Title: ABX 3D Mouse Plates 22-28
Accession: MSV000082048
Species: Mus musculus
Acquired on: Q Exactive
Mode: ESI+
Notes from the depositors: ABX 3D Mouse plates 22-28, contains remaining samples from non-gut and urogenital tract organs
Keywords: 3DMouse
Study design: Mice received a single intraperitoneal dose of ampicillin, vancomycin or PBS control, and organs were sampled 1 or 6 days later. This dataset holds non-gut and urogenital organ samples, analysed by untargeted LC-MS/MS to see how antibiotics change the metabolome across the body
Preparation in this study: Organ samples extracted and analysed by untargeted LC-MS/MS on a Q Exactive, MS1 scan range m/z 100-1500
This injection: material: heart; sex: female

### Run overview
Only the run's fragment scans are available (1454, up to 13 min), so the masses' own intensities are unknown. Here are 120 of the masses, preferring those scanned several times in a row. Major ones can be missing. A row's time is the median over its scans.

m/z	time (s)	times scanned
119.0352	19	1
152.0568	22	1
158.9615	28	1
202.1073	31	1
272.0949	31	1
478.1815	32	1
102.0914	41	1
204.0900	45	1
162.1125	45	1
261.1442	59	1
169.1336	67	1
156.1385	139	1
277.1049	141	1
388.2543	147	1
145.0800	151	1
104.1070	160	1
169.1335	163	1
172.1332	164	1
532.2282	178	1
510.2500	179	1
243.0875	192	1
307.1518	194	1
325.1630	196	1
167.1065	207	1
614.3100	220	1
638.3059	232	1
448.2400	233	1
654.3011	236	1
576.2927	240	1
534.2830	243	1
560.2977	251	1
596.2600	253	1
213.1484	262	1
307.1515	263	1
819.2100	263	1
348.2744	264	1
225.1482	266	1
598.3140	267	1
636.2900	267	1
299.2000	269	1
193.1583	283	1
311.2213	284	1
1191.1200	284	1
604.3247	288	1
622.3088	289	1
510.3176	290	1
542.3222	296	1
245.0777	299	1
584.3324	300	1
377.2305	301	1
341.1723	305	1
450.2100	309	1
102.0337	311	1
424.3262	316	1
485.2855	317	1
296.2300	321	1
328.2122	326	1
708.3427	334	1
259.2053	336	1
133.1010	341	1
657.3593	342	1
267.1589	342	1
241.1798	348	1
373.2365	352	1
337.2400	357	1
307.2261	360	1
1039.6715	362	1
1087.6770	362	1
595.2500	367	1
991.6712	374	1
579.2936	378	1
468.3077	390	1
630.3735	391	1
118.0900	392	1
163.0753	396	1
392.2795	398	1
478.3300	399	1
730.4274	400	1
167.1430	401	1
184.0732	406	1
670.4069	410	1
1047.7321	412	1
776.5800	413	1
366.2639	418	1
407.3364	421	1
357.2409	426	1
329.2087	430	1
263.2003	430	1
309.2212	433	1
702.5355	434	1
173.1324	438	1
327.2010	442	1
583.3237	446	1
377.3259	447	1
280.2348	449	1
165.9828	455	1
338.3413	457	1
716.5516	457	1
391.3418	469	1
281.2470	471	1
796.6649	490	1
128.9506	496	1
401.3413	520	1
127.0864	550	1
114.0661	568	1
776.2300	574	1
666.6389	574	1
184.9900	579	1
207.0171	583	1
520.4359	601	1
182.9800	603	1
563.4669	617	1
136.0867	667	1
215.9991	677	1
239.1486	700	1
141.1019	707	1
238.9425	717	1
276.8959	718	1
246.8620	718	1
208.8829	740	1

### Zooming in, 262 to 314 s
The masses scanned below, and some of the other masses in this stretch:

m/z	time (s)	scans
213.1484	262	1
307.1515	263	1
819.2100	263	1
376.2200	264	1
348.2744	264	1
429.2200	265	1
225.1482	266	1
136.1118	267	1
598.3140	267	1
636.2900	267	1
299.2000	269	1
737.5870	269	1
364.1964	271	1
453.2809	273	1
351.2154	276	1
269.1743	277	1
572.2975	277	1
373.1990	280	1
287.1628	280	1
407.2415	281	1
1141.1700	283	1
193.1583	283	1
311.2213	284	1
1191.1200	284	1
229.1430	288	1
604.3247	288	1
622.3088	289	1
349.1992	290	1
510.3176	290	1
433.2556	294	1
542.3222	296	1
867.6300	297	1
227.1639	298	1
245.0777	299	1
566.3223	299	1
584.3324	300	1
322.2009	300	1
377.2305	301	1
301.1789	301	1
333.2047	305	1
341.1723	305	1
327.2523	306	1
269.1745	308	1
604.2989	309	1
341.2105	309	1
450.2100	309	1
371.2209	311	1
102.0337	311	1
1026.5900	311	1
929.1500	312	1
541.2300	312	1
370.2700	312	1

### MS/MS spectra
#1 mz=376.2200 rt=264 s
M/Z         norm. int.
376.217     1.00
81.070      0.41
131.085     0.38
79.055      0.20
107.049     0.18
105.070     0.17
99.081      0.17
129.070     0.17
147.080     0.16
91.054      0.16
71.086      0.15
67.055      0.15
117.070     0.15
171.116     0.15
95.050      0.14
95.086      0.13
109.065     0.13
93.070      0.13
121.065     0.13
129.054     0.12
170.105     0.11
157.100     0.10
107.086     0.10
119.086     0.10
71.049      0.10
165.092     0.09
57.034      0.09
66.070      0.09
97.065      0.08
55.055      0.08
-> Small ions: 171.116 C13H15+, 165.092 C10H13O2+, 131.085 C10H11+, 129.070 C10H9+, 129.054 C6H9O3+, 121.065 C8H9O+, 119.086 C9H11+, 117.070 C9H9+, 109.065 C7H9O+, 107.086 C8H11+, 107.049 C7H7O+, 105.070 C8H9+, 99.081 C6H11O+, 97.065 C6H9O+, 95.086 C7H11+, 95.050 C6H7O+, 93.070 C7H9+, 91.054 C7H7+, 81.070 C6H9+, 79.055 C6H7+, 71.086 C5H11+, 71.049 C4H7O+, 67.055 C5H7+, 57.034 C3H5O+, 55.055 C4H7+. Commonly read as 91.054 (benzyl or tropylium), though other structures fit.

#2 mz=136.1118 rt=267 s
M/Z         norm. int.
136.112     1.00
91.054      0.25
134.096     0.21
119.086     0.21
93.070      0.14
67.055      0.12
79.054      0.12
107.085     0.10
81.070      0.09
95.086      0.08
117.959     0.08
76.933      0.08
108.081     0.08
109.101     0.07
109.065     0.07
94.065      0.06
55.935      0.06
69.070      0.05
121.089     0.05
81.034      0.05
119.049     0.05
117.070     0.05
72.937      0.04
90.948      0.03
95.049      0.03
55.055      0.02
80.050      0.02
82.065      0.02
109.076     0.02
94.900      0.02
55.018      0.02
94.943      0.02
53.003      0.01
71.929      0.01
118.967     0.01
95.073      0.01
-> The ion is C9H14N+.
Peak assignments: 55.055 = C4H7+ (C5H7N lost) | 67.055 = C5H7+ (C4H7N lost) | 69.070 = C5H9+ (C4H5N lost) | 79.054 = C6H7+ (C3H7N lost) | 80.050 = C5H6N+ (C4H8 lost) | 81.070 = C6H9+ (C3H5N lost) | 82.065 = C5H8N+ (C4H6 lost) | 91.054 = C7H7+ (C2H7N lost) | 93.070 = C7H9+ (C2H5N lost) | 94.065 = C6H8N+ (C3H6 lost) | 95.086 = C7H11+ (C2H3N lost) | 107.085 = C8H11+ (CH3N lost) | 108.081 = C7H10N+ (C2H4 lost) | 109.101 = C8H13+ (HCN lost) | 119.086 = C9H11+ (NH3 lost) | 136.112 = precursor

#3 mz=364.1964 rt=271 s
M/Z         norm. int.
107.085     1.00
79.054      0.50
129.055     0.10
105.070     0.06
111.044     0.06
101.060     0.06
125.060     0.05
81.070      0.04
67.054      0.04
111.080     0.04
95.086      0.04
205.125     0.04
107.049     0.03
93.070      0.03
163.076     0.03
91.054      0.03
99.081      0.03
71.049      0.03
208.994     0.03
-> Ion C16H30NO8+, likely [M+NH4]+ of C16H26O8; structure open. Likely class: Carboxylic acids and derivatives.
Candidates for C16H26O8 [M+NH4]+, with the chance of each: 3,6,8-triacetyloxyoctyl acetate, CC(=O)OCCC(CCC(CCOC(C)=O)OC(C)=O)OC(C)=O (0.19) | [6-acetyloxy-2,5-bis(acetyloxymethyl)hexyl] acetate, CC(=O)OCC(CCC(COC(C)=O)COC(C)=O)COC(C)=O (0.08) | 2,7,8-triacetyloxyoctyl acetate, CC(=O)OCC(CCCCC(COC(C)=O)OC(C)=O)OC(C)=O (0.04) | (3,5,6-triacetyloxy-2-methylheptyl) acetate, CC(=O)OCC(C)C(CC(OC(C)=O)C(C)OC(C)=O)OC(C)=O (0.04) | other (0.65)
Peak assignments: 67.054 = C5H7+ | 79.054 = C6H7+ | 81.070 = C6H9+ | 101.060 = C5H9O2+ | 105.070 = C8H9+ | 107.085 = C8H11+ | 111.044 = C6H7O2+ | 111.080 = C7H11O+ | 125.060 = C7H9O2+ | 129.055 = C6H9O3+

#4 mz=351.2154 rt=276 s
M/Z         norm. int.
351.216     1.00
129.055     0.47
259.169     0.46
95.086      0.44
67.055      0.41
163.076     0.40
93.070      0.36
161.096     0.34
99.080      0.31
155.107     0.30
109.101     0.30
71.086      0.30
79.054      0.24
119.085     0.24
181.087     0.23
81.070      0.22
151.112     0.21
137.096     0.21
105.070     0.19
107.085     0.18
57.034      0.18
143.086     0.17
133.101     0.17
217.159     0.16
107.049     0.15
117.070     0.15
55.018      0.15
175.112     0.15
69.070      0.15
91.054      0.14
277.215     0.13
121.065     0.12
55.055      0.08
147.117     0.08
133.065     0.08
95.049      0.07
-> The ion is C20H31O5+.
Peak assignments: 55.018 = C3H3O+ | 55.055 = C4H7+ | 57.034 = C3H5O+ | 67.055 = C5H7+ | 69.070 = C5H9+ | 71.086 = C5H11+ | 79.054 = C6H7+ | 81.070 = C6H9+ | 91.054 = C7H7+ | 93.070 = C7H9+ | 95.049 = C6H7O+ | 95.086 = C7H11+ | 99.080 = C6H11O+ | 105.070 = C8H9+ | 107.049 = C7H7O+ | 107.085 = C8H11+ | 109.101 = C8H13+ | 117.070 = C9H9+ | 119.085 = C9H11+ | 121.065 = C8H9O+ | 129.055 = C6H9O3+ | 133.065 = C9H9O+ | 133.101 = C10H13+ | 137.096 = C9H13O+ | 143.086 = C11H11+ | 147.117 = C11H15+ | 151.112 = C10H15O+ | 155.107 = C9H15O2+ | 161.096 = C11H13O+ | 163.076 = C10H11O2+ | 175.112 = C12H15O+ | 181.087 = C10H13O3+ | 217.159 = C15H21O+ | 259.169 = C17H23O2+ (C3H8O3 lost) | 277.215 = C18H29O2+ (C2H2O3 lost) | 351.216 = precursor

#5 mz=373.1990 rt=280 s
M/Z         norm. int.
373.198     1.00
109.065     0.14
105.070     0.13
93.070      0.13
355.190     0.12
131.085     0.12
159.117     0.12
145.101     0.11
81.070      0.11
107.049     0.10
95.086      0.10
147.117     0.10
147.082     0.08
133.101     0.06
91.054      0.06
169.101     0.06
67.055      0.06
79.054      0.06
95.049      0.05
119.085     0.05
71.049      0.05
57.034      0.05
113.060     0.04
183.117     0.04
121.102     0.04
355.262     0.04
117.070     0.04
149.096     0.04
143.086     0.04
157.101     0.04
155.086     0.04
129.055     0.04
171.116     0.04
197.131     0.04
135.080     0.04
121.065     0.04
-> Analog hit: Bufarenogin | CC12CCC(O)CC1CCC1C2C(=O)C(O)C2(C)C(c3ccc(=O)oc3)CCC12O | [M+H]+ | delta -44.0262 | -C2H4O. 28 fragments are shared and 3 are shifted. Likely C22H28O5, observed as [M+H]+. The formula is firmer than the structure.
Peak assignments: 67.055 = C5H7+ | 79.054 = C6H7+ | 81.070 = C6H9+ | 91.054 = C7H7+ | 93.070 = C7H9+ | 95.049 = C6H7O+ | 95.086 = C7H11+ | 105.070 = C8H9+ | 107.049 = C7H7O+ | 109.065 = C7H9O+ | 117.070 = C9H9+ | 119.085 = C9H11+ | 121.065 = C8H9O+ | 121.102 = C9H13+ | 131.085 = C10H11+ | 133.101 = C10H13+ | 143.086 = C11H11+ | 145.101 = C11H13+ | 147.117 = C11H15+ | 149.096 = C10H13O+ | 155.086 = C12H11+ | 157.101 = C12H13+ | 159.117 = C12H15+ | 169.101 = C13H13+ | 171.116 = C13H15+ | 183.117 = C14H15+ | 355.190 = C22H27O4+ (H2O lost) | 373.198 = precursor

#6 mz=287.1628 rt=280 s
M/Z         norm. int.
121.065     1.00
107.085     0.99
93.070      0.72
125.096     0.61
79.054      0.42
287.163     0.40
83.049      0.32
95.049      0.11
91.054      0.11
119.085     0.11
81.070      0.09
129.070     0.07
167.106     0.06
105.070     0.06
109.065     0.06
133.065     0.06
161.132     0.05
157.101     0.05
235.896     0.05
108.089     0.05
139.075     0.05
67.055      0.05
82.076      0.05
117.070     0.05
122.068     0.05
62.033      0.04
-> Best ion formula, uncertain: C18H23O3+.
Candidates for C18H22O3 [M+H]+, with the chance of each: CC12C=CC(=O)C=C1CCC1C2CCC2(C)C(=O)OCC12 (0.12) | CC12CCC3C(CCC4=CC(=O)C=CC43O)C1CCC2=O (0.04) | other (0.84)
Peak assignments: 67.055 = C5H7+ | 79.054 = C6H7+ | 81.070 = C6H9+ | 83.049 = C5H7O+ | 91.054 = C7H7+ | 93.070 = C7H9+ | 95.049 = C6H7O+ | 105.070 = C8H9+ | 107.085 = C8H11+ | 109.065 = C7H9O+ | 117.070 = C9H9+ | 119.085 = C9H11+ | 121.065 = C8H9O+ | 125.096 = C8H13O+ | 129.070 = C10H9+ | 133.065 = C9H9O+ | 139.075 = C8H11O2+ | 157.101 = C12H13+ | 161.132 = C12H17+ | 167.106 = C10H15O2+ | 287.163 = precursor

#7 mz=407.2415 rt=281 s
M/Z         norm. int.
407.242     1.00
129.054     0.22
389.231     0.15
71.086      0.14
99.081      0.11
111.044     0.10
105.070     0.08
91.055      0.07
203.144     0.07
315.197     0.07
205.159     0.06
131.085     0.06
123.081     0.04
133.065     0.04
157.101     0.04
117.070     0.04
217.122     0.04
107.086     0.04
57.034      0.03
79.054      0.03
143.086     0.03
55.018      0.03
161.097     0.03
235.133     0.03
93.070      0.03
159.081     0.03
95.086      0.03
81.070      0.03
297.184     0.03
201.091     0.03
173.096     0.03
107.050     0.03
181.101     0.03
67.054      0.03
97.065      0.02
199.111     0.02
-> Best ion formula, uncertain: C23H35O6+. This ion alone may not settle the call.
Peak assignments: 55.018 = C3H3O+ | 57.034 = C3H5O+ | 67.054 = C5H7+ | 71.086 = C5H11+ | 79.054 = C6H7+ | 81.070 = C6H9+ | 91.055 = C7H7+ | 93.070 = C7H9+ | 95.086 = C7H11+ | 97.065 = C6H9O+ | 99.081 = C6H11O+ | 105.070 = C8H9+ | 107.050 = C7H7O+ | 107.086 = C8H11+ | 111.044 = C6H7O2+ | 117.070 = C9H9+ | 123.081 = C8H11O+ | 129.054 = C6H9O3+ | 131.085 = C10H11+ | 133.065 = C9H9O+ | 143.086 = C11H11+ | 157.101 = C12H13+ | 159.081 = C11H11O+ | 161.097 = C11H13O+ | 173.096 = C12H13O+ | 181.101 = C14H13+ | 199.111 = C14H15O+ | 201.091 = C13H13O2+ | 203.144 = C14H19O+ | 205.159 = C14H21O+ | 217.122 = C14H17O2+ | 235.133 = C14H19O3+ | 315.197 = C20H27O3+ (C3H8O3 lost) | 389.231 = C23H33O5+ (H2O lost) | 407.242 = precursor

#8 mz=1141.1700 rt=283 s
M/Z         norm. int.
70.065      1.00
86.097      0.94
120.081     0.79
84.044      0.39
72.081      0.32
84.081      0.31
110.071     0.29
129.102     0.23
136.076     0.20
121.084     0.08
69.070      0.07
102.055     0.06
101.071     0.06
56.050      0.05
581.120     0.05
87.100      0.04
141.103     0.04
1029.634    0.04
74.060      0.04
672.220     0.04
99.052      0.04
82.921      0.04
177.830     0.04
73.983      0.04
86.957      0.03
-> Small ions: 136.076 C8H10NO+, 129.102 C6H13N2O+, 120.081 C8H10N+, 110.071 C5H8N3+, 102.055 C4H8NO2+, 101.071 C4H9N2O+, 86.097 C5H12N+, 84.081 C5H10N+, 84.044 C4H6NO+, 72.081 C4H10N+, 70.065 C4H8N+, 69.070 C5H9+. Commonly read as 136.076 (tyrosine immonium), 120.081 (phenylalanine immonium), 110.071 (histidine immonium), though other structures fit.

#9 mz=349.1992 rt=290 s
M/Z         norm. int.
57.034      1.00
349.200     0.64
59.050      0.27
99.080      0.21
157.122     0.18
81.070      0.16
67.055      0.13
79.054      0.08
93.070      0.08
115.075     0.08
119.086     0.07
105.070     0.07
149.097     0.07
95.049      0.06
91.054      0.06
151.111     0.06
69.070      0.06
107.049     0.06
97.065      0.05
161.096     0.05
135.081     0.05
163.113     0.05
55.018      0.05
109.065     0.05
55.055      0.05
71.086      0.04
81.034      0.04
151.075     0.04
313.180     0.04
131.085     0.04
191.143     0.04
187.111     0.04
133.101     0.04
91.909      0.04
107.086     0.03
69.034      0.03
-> The ion is C20H29O5+.
Peak assignments: 55.018 = C3H3O+ | 55.055 = C4H7+ | 57.034 = C3H5O+ | 59.050 = C3H7O+ | 67.055 = C5H7+ | 69.070 = C5H9+ | 71.086 = C5H11+ | 79.054 = C6H7+ | 81.034 = C5H5O+ | 81.070 = C6H9+ | 91.054 = C7H7+ | 93.070 = C7H9+ | 95.049 = C6H7O+ | 97.065 = C6H9O+ | 99.080 = C6H11O+ | 105.070 = C8H9+ | 107.049 = C7H7O+ | 109.065 = C7H9O+ | 115.075 = C6H11O2+ | 119.086 = C9H11+ | 131.085 = C10H11+ | 135.081 = C9H11O+ | 149.097 = C10H13O+ | 151.075 = C9H11O2+ | 151.111 = C10H15O+ | 157.122 = C9H17O2+ | 161.096 = C11H13O+ | 163.113 = C11H15O+ | 191.143 = C13H19O+ | 313.180 = C20H25O3+ (2 H2O lost) | 349.200 = precursor

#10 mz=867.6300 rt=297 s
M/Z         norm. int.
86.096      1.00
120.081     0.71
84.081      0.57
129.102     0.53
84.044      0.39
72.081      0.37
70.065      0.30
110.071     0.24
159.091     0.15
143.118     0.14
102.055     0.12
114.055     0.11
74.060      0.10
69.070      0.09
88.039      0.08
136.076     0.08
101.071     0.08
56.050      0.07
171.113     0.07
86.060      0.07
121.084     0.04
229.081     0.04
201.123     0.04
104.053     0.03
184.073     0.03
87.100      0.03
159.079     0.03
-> Small ions: 171.113 C8H15N2O2+, 159.091 C10H11N2+, 143.118 C7H15N2O+, 136.076 C8H10NO+, 129.102 C6H13N2O+, 120.081 C8H10N+, 114.055 C5H8NO2+, 110.071 C5H8N3+, 102.055 C4H8NO2+, 101.071 C4H9N2O+, 88.039 C3H6NO2+, 86.096 C5H12N+, 86.060 C4H8NO+, 84.081 C5H10N+, 84.044 C4H6NO+, 74.060 C3H8NO+, 72.081 C4H10N+, 70.065 C4H8N+, 69.070 C5H9+, 56.050 C3H6N+. Commonly read as 159.091 (tryptophan immonium), 120.081 (phenylalanine immonium), 110.071 (histidine immonium), though other structures fit.

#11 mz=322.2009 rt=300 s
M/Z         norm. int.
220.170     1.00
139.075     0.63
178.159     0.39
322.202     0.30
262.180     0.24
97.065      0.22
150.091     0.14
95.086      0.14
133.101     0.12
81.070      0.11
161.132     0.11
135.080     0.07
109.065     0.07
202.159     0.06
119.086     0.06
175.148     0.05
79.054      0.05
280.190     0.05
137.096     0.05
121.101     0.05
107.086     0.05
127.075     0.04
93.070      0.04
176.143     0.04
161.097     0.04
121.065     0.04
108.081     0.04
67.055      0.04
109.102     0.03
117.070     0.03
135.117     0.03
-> Best ion formula, uncertain: C18H28NO4+.
Peak assignments: 79.054 = C6H7+ | 81.070 = C6H9+ | 93.070 = C7H9+ | 95.086 = C7H11+ | 97.065 = C6H9O+ | 107.086 = C8H11+ | 109.065 = C7H9O+ | 119.086 = C9H11+ | 121.101 = C9H13+ | 127.075 = C7H11O2+ | 133.101 = C10H13+ | 135.080 = C9H11O+ | 137.096 = C9H13O+ | 139.075 = C8H11O2+ | 150.091 = C9H12NO+ | 161.132 = C12H17+ | 175.148 = C13H19+ | 176.143 = C12H18N+ | 178.159 = C12H20N+ | 202.159 = C14H20N+ | 220.170 = C14H22NO+ | 262.180 = C16H24NO2+ (C2H4O2 lost) | 280.190 = C16H26NO3+ (C2H2O lost) | 322.202 = precursor

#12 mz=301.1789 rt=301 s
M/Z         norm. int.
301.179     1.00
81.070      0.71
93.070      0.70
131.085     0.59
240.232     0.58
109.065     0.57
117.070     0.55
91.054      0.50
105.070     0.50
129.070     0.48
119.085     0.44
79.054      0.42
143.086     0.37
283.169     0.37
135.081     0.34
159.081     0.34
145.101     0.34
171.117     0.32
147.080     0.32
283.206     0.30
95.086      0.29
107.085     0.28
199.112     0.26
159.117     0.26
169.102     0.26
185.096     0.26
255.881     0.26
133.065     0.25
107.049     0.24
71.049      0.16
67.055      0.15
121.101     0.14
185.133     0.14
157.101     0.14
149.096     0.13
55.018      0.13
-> The ion is C19H25O3+.
Peak assignments: 55.018 = C3H3O+ | 67.055 = C5H7+ | 71.049 = C4H7O+ | 79.054 = C6H7+ | 81.070 = C6H9+ | 91.054 = C7H7+ | 93.070 = C7H9+ | 95.086 = C7H11+ | 105.070 = C8H9+ | 107.049 = C7H7O+ | 107.085 = C8H11+ | 109.065 = C7H9O+ | 117.070 = C9H9+ | 119.085 = C9H11+ | 121.101 = C9H13+ | 129.070 = C10H9+ | 131.085 = C10H11+ | 133.065 = C9H9O+ | 135.081 = C9H11O+ | 143.086 = C11H11+ | 145.101 = C11H13+ | 147.080 = C10H11O+ | 149.096 = C10H13O+ | 157.101 = C12H13+ | 159.081 = C11H11O+ | 159.117 = C12H15+ | 169.102 = C13H13+ | 171.117 = C13H15+ | 185.096 = C13H13O+ | 185.133 = C14H17+ | 199.112 = C14H15O+ | 283.169 = C19H23O2+ (H2O lost) | 301.179 = precursor

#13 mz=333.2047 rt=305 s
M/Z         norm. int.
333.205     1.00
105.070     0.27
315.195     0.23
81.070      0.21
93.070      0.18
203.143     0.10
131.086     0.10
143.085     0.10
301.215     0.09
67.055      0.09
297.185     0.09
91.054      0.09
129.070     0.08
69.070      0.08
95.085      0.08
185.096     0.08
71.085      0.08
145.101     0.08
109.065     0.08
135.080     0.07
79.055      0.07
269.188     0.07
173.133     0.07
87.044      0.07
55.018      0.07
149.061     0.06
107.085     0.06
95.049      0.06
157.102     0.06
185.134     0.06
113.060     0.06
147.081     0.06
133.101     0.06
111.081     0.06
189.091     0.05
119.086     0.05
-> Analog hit: Prostaglandin A1 | CCCCCC(O)C=CC1C=CC(=O)C1CCCCCCC(=O)O | [M+H-H2O]+ | delta +13.9793 | +O -H2. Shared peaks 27, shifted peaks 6. Ion formula C20H29O4+. The link is tentative.
Peak assignments: 55.018 = C3H3O+ | 67.055 = C5H7+ | 69.070 = C5H9+ | 79.055 = C6H7+ | 81.070 = C6H9+ | 91.054 = C7H7+ | 93.070 = C7H9+ | 95.049 = C6H7O+ | 95.085 = C7H11+ | 105.070 = C8H9+ | 107.085 = C8H11+ | 109.065 = C7H9O+ | 119.086 = C9H11+ | 129.070 = C10H9+ | 131.086 = C10H11+ | 133.101 = C10H13+ | 135.080 = C9H11O+ | 143.085 = C11H11+ | 145.101 = C11H13+ | 147.081 = C10H11O+ | 149.061 = C9H9O2+ | 157.102 = C12H13+ | 173.133 = C13H17+ | 185.096 = C13H13O+ | 203.143 = C14H19O+ | 297.185 = C20H25O2+ (2 H2O lost) | 315.195 = C20H27O3+ (H2O lost) | 333.205 = precursor

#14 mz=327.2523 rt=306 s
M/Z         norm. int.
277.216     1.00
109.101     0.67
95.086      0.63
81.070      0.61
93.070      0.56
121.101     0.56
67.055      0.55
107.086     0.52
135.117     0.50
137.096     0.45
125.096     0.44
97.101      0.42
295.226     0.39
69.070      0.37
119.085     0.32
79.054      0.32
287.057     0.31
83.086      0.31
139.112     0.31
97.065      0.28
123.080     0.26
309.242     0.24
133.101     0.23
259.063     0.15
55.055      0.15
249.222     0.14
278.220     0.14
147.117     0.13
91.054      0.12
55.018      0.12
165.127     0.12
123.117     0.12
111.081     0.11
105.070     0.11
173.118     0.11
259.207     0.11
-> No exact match. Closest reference: FA 18:1;O methyl ester ([M+H-H2O]+ 295.2632), shifted by +31.9898 (+O2). 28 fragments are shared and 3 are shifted. That gives C19H35O4+. The scaffold is a hypothesis.
Peak assignments: 55.055 = C4H7+ | 67.055 = C5H7+ | 69.070 = C5H9+ | 79.054 = C6H7+ | 81.070 = C6H9+ | 83.086 = C6H11+ | 91.054 = C7H7+ | 93.070 = C7H9+ | 95.086 = C7H11+ | 97.065 = C6H9O+ | 97.101 = C7H13+ | 105.070 = C8H9+ | 107.086 = C8H11+ | 109.101 = C8H13+ | 111.081 = C7H11O+ | 119.085 = C9H11+ | 121.101 = C9H13+ | 123.117 = C9H15+ | 125.096 = C8H13O+ | 133.101 = C10H13+ | 135.117 = C10H15+ | 137.096 = C9H13O+ | 139.112 = C9H15O+ | 147.117 = C11H15+ | 165.127 = C11H17O+ | 277.216 = C18H29O2+ | 295.226 = C18H31O3+ (CH4O lost)

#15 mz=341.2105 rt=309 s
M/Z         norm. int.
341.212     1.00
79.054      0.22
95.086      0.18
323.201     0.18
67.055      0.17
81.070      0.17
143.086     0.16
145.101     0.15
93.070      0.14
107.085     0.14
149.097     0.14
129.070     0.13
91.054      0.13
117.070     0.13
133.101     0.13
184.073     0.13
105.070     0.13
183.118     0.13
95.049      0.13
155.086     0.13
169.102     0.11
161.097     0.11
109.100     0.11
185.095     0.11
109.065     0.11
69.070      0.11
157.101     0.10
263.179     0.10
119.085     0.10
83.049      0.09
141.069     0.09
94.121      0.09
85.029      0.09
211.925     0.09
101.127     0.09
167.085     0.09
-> The ion is best explained as C22H29O3+.
Peak assignments: 67.055 = C5H7+ | 69.070 = C5H9+ | 79.054 = C6H7+ | 81.070 = C6H9+ | 83.049 = C5H7O+ | 85.029 = C4H5O2+ | 91.054 = C7H7+ | 93.070 = C7H9+ | 95.049 = C6H7O+ | 95.086 = C7H11+ | 105.070 = C8H9+ | 107.085 = C8H11+ | 109.065 = C7H9O+ | 109.100 = C8H13+ | 117.070 = C9H9+ | 119.085 = C9H11+ | 129.070 = C10H9+ | 133.101 = C10H13+ | 141.069 = C11H9+ | 143.086 = C11H11+ | 145.101 = C11H13+ | 149.097 = C10H13O+ | 155.086 = C12H11+ | 157.101 = C12H13+ | 167.085 = C13H11+ | 169.102 = C13H13+ | 183.118 = C14H15+ | 185.095 = C13H13O+ | 263.179 = C20H23+ (C2H6O3 lost) | 323.201 = C22H27O2+ (H2O lost) | 341.212 = precursor

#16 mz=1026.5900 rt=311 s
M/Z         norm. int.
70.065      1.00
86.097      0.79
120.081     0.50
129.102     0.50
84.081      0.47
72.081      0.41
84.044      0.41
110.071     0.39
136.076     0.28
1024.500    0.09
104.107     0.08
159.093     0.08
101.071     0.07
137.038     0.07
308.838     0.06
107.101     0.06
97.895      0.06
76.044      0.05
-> Small ions: 136.076 C8H10NO+, 129.102 C6H13N2O+, 120.081 C8H10N+, 110.071 C5H8N3+, 104.107 C5H14NO+, 101.071 C4H9N2O+, 86.097 C5H12N+, 84.081 C5H10N+, 84.044 C4H6NO+, 72.081 C4H10N+, 70.065 C4H8N+. Commonly read as 136.076 (tyrosine immonium), 120.081 (phenylalanine immonium), 110.071 (histidine immonium), though other structures fit.

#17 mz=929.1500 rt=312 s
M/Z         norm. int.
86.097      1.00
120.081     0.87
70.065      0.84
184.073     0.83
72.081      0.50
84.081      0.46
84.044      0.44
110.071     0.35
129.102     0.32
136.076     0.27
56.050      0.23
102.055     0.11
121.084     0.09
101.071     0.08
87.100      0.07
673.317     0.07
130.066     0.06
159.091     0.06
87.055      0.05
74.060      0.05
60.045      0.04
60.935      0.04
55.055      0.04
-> Small ions: 159.091 C10H11N2+, 136.076 C8H10NO+, 130.066 C9H8N+, 129.102 C6H13N2O+, 120.081 C8H10N+, 110.071 C5H8N3+, 102.055 C4H8NO2+, 101.071 C4H9N2O+, 87.055 C3H7N2O+, 86.097 C5H12N+, 84.081 C5H10N+, 84.044 C4H6NO+, 72.081 C4H10N+, 70.065 C4H8N+, 56.050 C3H6N+. Commonly read as 136.076 (tyrosine immonium), 120.081 (phenylalanine immonium), 110.071 (histidine immonium), though other structures fit.

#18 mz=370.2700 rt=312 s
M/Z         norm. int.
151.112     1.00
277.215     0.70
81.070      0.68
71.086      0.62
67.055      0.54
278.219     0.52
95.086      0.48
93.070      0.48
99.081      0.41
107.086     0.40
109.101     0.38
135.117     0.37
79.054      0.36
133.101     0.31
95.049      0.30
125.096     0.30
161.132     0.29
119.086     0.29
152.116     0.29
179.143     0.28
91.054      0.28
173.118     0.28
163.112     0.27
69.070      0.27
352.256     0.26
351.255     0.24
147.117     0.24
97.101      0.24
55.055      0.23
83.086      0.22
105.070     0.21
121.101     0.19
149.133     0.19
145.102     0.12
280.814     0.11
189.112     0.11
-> Formula only (level 4): C19H35N3O4, [M+H]+.
Peak assignments: 55.055 = C4H7+ | 67.055 = C5H7+ | 69.070 = C5H9+ | 71.086 = C5H11+ | 79.054 = C6H7+ | 81.070 = C6H9+ | 83.086 = C6H11+ | 91.054 = C7H7+ | 93.070 = C7H9+ | 95.049 = C6H7O+ | 95.086 = C7H11+ | 97.101 = C7H13+ | 99.081 = C6H11O+ | 105.070 = C8H9+ | 107.086 = C8H11+ | 109.101 = C8H13+ | 119.086 = C9H11+ | 121.101 = C9H13+ | 125.096 = C8H13O+ | 133.101 = C10H13+ | 135.117 = C10H15+ | 145.102 = C11H13+ | 147.117 = C11H15+ | 149.133 = C11H17+ | 151.112 = C10H15O+ | 161.132 = C12H17+ | 163.112 = C11H15O+ | 173.118 = C9H17O3+ | 179.143 = C12H19O+ | 189.112 = C9H17O4+

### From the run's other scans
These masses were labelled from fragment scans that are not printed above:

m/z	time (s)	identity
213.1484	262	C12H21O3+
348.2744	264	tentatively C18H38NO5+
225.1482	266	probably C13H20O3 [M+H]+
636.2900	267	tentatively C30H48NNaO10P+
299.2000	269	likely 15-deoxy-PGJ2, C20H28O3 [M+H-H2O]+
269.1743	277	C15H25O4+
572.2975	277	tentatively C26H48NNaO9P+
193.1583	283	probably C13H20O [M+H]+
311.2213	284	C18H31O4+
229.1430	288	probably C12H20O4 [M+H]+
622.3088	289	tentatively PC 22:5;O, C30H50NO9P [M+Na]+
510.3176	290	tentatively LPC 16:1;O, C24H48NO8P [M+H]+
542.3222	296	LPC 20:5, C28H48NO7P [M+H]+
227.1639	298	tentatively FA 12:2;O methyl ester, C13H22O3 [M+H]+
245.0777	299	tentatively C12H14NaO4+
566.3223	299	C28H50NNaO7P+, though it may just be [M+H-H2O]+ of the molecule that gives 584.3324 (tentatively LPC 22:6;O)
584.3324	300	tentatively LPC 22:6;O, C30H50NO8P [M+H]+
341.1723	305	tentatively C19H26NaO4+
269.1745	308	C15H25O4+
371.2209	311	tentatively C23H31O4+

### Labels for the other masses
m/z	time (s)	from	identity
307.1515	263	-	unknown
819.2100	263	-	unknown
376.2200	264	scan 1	unknown
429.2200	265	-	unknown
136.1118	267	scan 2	C9H14N+
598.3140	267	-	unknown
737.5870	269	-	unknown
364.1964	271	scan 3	probably C16H26O8 [M+NH4]+
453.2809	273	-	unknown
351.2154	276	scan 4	C20H31O5+
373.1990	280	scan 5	probably C22H28O5 [M+H]+
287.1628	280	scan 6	tentatively C18H23O3+
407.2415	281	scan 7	tentatively C23H35O6+
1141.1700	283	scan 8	unknown
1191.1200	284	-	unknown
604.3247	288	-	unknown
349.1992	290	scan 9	C20H29O5+
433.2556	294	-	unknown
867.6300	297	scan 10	unknown
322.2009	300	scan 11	tentatively C18H28NO4+
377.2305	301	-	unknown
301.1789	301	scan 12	C19H25O3+
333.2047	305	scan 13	C20H29O4+
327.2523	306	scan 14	C19H35O4+
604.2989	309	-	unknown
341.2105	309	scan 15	C22H29O3+
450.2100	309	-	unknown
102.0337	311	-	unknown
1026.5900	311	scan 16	unknown
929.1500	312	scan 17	unknown
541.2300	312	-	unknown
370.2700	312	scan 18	probably C19H35N3O4 [M+H]+